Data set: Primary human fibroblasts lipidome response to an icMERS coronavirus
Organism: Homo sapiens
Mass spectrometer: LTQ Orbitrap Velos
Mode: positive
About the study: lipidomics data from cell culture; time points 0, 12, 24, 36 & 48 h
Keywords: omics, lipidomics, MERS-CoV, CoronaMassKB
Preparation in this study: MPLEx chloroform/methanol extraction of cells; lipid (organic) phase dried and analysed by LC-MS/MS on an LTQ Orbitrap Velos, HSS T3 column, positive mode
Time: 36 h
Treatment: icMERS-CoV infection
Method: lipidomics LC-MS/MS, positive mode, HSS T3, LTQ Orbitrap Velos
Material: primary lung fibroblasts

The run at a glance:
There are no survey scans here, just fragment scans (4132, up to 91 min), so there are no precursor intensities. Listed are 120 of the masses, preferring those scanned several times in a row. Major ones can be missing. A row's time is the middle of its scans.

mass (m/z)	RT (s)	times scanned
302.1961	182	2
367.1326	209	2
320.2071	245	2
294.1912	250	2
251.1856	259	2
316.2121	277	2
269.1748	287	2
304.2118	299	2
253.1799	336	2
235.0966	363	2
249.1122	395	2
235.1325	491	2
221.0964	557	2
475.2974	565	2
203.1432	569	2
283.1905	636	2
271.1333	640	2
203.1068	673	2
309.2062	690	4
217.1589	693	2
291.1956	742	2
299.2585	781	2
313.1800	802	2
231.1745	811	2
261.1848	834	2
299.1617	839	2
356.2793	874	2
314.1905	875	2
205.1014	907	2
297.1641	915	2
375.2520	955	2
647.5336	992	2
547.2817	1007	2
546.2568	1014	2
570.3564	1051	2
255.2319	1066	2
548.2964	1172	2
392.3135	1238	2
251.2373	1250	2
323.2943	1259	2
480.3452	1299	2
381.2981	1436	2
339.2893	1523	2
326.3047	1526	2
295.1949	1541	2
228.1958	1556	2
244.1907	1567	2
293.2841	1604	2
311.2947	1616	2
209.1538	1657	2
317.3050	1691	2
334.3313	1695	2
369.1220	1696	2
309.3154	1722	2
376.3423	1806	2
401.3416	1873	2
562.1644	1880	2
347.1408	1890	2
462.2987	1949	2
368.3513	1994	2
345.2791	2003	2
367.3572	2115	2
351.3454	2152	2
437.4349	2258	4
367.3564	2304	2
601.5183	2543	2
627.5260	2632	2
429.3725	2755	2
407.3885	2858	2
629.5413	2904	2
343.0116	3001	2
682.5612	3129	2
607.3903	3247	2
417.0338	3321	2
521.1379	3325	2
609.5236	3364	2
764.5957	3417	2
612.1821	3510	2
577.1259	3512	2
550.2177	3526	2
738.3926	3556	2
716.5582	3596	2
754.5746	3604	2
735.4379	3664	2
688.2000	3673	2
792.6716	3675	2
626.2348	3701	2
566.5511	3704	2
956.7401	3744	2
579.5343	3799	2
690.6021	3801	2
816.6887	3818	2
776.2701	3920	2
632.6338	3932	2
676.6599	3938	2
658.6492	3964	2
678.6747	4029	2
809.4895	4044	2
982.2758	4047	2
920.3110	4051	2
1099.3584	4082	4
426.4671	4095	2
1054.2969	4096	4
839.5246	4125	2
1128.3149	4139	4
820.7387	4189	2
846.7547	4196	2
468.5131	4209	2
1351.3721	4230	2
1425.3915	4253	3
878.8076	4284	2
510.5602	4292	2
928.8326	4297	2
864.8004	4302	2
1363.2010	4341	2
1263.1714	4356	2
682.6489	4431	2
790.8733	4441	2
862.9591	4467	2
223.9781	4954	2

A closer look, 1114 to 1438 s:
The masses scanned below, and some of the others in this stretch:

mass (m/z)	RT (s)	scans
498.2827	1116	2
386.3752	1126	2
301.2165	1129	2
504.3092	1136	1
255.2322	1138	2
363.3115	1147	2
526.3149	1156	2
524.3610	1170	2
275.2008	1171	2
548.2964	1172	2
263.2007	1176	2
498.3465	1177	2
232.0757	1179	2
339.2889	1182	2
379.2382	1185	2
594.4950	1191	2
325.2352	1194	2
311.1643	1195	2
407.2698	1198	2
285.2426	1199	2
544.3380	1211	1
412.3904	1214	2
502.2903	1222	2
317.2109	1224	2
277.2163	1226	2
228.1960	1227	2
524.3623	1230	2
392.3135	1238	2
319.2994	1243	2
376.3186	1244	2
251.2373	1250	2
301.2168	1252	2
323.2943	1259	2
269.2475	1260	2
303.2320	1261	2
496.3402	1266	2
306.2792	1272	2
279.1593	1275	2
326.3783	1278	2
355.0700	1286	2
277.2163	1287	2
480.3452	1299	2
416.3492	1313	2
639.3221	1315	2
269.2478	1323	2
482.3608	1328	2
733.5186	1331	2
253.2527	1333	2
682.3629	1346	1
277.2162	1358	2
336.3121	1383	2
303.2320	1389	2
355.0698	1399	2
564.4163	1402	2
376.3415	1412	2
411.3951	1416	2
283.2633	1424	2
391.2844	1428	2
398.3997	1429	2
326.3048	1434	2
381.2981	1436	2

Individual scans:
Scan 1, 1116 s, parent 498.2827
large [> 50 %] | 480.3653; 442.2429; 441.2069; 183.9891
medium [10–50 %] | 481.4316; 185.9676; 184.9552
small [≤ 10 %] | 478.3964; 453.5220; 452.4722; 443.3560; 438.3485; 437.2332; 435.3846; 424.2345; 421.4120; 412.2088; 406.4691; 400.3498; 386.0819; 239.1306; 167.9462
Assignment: Best ion formula, uncertain: C24H41N4O5S+. What was isolated is the M+1 isotope of that ion.

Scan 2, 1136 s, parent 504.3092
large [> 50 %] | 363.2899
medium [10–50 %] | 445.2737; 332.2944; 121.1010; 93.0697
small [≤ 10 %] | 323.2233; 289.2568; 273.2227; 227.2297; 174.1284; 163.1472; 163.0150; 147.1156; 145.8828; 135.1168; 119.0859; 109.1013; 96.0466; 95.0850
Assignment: [M+H]+ of LPE 20:3, C25H46NO7P (rule-based lipid annotation).
Peak assignments:
- 93.0697 = C7H9+
- 95.0850 = C7H11+
- 109.1013 = C8H13+
- 119.0859 = C9H11+
- 121.1010 = C9H13+
- 135.1168 = C10H15+
- 163.0150 = C5H8O4P+
- 174.1284 = C12H16N+
- 332.2944 = C22H38NO+
- 363.2899 = C23H39O3+

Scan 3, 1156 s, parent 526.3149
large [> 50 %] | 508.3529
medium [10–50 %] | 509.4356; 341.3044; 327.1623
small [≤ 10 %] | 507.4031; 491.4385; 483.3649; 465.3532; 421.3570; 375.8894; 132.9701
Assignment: Best ion formula, uncertain: C24H49NO9P+. Much of the strong signal is not assigned to this ion.

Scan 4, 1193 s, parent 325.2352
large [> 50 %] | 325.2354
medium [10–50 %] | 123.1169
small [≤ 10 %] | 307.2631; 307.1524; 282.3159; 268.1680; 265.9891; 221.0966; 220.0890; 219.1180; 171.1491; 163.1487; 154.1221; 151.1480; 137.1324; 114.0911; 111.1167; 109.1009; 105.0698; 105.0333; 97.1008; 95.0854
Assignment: Fragments with one fitting formula: 123.1169 C9H15+, 114.0911 C6H12NO+, 111.1167 C8H15+, 109.1009 C8H13+, 105.0698 C8H9+, 97.1008 C7H13+, 95.0854 C7H11+. Formula: undetermined. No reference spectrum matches.

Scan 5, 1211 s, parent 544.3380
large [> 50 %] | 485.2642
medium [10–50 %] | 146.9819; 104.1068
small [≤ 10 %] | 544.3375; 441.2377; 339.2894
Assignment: Probably LPC 20:4, C28H50NO7P, as [M+H]+.
Peak assignments:
- 104.1068 = C5H14NO+
- 339.2894 = C21H39O3+
- 485.2642 = C25H42O7P+ loss of C3H9N
- 544.3375 = precursor

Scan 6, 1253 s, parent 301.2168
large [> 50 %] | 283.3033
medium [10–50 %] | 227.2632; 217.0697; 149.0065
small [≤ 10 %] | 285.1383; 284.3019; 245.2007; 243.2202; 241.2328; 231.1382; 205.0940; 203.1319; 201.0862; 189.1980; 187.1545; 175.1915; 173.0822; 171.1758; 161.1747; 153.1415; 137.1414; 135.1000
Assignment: The ion is C20H29O2+. This scan alone may not settle the call. Much of the strong signal is not assigned to this ion.

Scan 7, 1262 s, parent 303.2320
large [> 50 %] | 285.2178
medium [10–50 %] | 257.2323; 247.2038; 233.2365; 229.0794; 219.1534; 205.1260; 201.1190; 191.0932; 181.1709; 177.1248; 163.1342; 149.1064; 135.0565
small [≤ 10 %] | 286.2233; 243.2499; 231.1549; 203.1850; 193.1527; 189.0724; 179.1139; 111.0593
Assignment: Best ion formula, uncertain: C20H31O2+. Much of the strong signal is not assigned to this ion.

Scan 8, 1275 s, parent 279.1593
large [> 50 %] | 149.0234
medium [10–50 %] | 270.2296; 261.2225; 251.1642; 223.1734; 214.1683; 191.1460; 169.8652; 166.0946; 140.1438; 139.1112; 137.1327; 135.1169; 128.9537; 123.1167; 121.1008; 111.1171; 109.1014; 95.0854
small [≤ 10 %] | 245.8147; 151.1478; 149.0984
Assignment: Likely formula C16H22O4 ([M+H]+, ion C16H23O4+). Likely class: Benzene and substituted derivatives.
Candidates for C16H22O4 [M+H]+, with the chance of each:
- Dibutyl phthalate, CCCCOC(=O)c1ccccc1C(=O)OCCCC 0.13
- Octyl hydrogen phthalate, CCCCCCCCOC(=O)c1ccccc1C(=O)O 0.03
- Diisobutyl phthalate, CC(C)COC(=O)c1ccccc1C(=O)OCC(C)C 0.03
- something else 0.81
Peak assignments:
- 95.0854 = C7H11+
- 109.1014 = C8H13+
- 111.1171 = C8H15+
- 121.1008 = C9H13+
- 123.1167 = C9H15+
- 135.1169 = C10H15+
- 137.1327 = C10H17+
- 139.1112 = C9H15O+
- 149.0234 = C8H5O3+
- 151.1478 = C11H19+
- 251.1642 = C15H23O3+ loss of CO

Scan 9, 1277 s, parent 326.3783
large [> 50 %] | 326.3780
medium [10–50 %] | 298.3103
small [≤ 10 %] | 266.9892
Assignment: Best ion formula, uncertain: C22H48N+. This scan alone may not settle the call.

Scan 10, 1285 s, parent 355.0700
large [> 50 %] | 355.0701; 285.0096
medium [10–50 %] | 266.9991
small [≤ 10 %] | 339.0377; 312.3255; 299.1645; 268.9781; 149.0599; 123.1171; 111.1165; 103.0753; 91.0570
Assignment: Reads as siloxane background ion.

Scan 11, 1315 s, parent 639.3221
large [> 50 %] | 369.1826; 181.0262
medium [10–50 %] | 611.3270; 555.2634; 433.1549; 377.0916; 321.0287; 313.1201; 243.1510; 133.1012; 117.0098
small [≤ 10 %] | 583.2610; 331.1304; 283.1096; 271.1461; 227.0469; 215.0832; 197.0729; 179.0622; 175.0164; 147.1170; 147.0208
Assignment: Mass differences fit CO to 611.3270. Fragments with one fitting formula: 133.1012 C10H13+. Formula: undetermined. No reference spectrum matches.

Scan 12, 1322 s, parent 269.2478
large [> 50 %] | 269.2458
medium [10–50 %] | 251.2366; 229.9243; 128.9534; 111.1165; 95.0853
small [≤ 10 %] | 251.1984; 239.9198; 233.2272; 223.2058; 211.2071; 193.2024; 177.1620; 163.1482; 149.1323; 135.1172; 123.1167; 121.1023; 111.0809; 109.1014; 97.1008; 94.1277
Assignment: Mass differences fit H2O to 251.2366, 2 H2O to 233.2272, C2H6O to 223.2058. Fragments with one fitting formula: 123.1167 C9H15+, 111.1165 C8H15+, 111.0809 C7H11O+, 109.1014 C8H13+, 97.1008 C7H13+, 95.0853 C7H11+. Formula: undetermined. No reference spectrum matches.

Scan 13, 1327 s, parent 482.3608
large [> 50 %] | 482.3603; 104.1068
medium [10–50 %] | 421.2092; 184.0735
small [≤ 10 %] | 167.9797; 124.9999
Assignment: Probably LPC O-16:0, C24H52NO6P, as [M+H]+.
Peak assignments:
- 104.1068 = C5H14NO+
- 184.0735 = C5H15NO4P+
- 482.3603 = precursor

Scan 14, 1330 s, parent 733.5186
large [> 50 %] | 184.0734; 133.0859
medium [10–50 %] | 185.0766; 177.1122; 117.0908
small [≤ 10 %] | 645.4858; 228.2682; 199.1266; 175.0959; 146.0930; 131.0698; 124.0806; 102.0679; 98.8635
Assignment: Fragments with one fitting formula: 133.0859 C6H13O3+, 117.0908 C6H13O2+. Commonly read as 133.0859 (polyethylene glycol unit), though other structures fit. Formula: undetermined. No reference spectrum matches.

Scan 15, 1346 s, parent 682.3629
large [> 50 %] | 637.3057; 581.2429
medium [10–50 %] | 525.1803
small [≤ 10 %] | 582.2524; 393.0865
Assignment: Mass differences fit C2H7N to 637.3057. Formula candidates: C31H56NO15+ 0.43. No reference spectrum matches.

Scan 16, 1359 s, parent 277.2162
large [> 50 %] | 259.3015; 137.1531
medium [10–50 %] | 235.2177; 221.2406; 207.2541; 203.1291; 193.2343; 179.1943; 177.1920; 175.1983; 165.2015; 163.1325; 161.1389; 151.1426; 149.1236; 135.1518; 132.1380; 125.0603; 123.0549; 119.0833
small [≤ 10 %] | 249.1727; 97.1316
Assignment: The ion is C18H29O2+. This scan alone may not settle the call. Much of the strong signal is not assigned to this ion.

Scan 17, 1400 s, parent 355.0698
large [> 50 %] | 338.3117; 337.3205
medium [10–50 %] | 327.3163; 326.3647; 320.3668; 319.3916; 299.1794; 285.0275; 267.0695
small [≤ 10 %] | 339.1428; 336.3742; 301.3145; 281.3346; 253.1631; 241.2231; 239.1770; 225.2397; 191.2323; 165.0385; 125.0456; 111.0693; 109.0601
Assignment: Reads as siloxane background ion. This scan alone may not settle the call.

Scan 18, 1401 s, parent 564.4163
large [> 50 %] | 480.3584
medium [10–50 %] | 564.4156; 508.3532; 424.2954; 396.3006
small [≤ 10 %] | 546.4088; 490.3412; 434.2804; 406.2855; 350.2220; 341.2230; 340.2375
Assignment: Best ion formula, uncertain: C35H54N3O3+.
Peak assignments:
- 396.3006 = C25H38N3O+
- 424.2954 = C26H38N3O2+
- 480.3584 = C30H46N3O2+ loss of C5H8O
- 508.3532 = C31H46N3O3+ loss of C4H8
- 564.4156 = precursor

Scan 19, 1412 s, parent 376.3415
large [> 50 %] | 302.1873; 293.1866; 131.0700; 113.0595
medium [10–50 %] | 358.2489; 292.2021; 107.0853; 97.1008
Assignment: Fragments with one fitting formula: 113.0595 C6H9O2+, 107.0853 C8H11+, 97.1008 C7H13+. Formula: undetermined. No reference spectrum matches.

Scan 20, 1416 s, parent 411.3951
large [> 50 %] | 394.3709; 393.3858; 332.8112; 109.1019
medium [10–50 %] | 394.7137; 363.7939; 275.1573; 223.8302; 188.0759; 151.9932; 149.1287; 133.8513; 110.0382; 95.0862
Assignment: Best ion formula, uncertain: C25H51N2O2+.

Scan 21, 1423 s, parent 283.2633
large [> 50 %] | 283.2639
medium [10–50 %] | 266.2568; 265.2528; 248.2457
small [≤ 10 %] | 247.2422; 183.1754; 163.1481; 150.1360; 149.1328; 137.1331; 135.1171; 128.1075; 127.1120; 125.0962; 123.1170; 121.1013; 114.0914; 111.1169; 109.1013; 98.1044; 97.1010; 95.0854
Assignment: Likely formula C18H34O2 ([M+H]+, ion C18H35O2+).
Peak assignments:
- 95.0854 = C7H11+
- 97.1010 = C7H13+
- 109.1013 = C8H13+
- 111.1169 = C8H15+
- 121.1013 = C9H13+
- 123.1170 = C9H15+
- 125.0962 = C8H13O+
- 127.1120 = C8H15O+
- 135.1171 = C10H15+
- 137.1331 = C10H17+
- 149.1328 = C11H17+
- 247.2422 = C18H31+ loss of 2 H2O
- 265.2528 = C18H33O+ loss of H2O
- 283.2639 = precursor

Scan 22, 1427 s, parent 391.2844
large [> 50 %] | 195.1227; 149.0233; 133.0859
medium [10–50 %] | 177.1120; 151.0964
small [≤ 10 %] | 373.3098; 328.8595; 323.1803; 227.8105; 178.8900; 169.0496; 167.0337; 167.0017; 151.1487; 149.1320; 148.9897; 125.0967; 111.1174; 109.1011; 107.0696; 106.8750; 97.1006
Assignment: Best ion formula, uncertain: C24H39O4+.
Peak assignments:
- 97.1006 = C7H13+
- 107.0696 = C4H11O3+
- 109.1011 = C8H13+
- 111.1174 = C8H15+
- 149.0233 = C8H5O3+
- 151.0964 = C6H15O4+
- 167.0337 = C8H7O4+

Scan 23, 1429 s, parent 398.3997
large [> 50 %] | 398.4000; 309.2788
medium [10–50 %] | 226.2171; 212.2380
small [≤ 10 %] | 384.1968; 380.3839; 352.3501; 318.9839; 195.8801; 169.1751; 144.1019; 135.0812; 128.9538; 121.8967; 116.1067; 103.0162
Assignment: Best ion formula, uncertain: C25H52NO2+. This scan alone may not settle the call.

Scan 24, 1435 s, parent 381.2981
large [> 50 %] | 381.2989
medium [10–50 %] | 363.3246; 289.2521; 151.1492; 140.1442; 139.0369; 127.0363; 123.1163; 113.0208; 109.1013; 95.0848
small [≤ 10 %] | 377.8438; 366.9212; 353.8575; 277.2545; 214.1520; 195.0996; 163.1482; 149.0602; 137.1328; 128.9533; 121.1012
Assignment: Fragments with one fitting formula: 163.1482 C12H19+, 137.1328 C10H17+, 123.1163 C9H15+, 121.1012 C9H13+, 109.1013 C8H13+, 95.0848 C7H11+. Formula: undetermined. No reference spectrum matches.

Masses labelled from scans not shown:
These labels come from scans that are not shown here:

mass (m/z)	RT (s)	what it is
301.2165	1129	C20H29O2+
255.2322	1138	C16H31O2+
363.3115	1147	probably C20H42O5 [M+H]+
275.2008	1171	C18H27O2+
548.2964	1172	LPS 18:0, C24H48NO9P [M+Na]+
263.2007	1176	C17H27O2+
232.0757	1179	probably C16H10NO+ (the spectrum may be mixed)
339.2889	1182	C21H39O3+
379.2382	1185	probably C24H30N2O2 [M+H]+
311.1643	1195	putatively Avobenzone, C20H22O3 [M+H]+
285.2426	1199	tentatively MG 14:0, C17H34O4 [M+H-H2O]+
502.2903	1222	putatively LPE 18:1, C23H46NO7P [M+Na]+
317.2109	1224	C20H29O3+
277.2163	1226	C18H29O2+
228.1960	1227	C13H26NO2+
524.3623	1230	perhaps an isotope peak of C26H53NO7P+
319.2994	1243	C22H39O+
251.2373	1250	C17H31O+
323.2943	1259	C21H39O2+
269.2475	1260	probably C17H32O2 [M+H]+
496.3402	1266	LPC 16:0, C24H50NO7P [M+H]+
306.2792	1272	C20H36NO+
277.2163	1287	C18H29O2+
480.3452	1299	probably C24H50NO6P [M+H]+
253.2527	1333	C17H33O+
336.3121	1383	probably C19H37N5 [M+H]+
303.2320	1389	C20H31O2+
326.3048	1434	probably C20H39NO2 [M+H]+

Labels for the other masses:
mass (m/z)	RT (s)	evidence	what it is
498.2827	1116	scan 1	perhaps an isotope peak of C24H41N4O5S+
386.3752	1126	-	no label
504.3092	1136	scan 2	LPE 20:3, C25H46NO7P [M+H]+
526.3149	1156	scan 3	tentatively C24H49NO9P+ (the spectrum may be mixed)
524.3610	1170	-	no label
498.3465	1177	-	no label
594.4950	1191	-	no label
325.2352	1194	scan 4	no label
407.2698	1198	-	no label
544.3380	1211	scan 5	likely LPC 20:4, C28H50NO7P [M+H]+
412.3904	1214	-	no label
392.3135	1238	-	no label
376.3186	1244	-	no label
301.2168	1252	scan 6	probably C20H29O2+ (the spectrum may be mixed)
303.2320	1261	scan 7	tentatively C20H31O2+ (the spectrum may be mixed)
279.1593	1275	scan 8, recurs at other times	probably C16H22O4 [M+H]+ (perhaps background, or a peak's tail)
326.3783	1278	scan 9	tentatively C22H48N+
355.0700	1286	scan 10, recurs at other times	probably a siloxane background ion (perhaps background, or a peak's tail)
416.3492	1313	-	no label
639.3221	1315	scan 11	no label
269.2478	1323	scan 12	no label
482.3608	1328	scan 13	likely LPC O-16:0, C24H52NO6P [M+H]+
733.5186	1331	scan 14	no label
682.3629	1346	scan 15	no label
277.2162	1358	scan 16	probably C18H29O2+ (the spectrum may be mixed)
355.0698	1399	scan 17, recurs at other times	probably a siloxane background ion (perhaps background, or a peak's tail)
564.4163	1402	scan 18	tentatively C35H54N3O3+
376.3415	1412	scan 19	no label
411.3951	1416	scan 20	tentatively C25H51N2O2+
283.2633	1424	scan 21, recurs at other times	probably C18H34O2 [M+H]+ (perhaps background, or a peak's tail)
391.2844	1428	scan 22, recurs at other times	tentatively C24H39O4+ (perhaps background, or a peak's tail)
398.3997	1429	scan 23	tentatively C25H52NO2+
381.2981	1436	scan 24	no label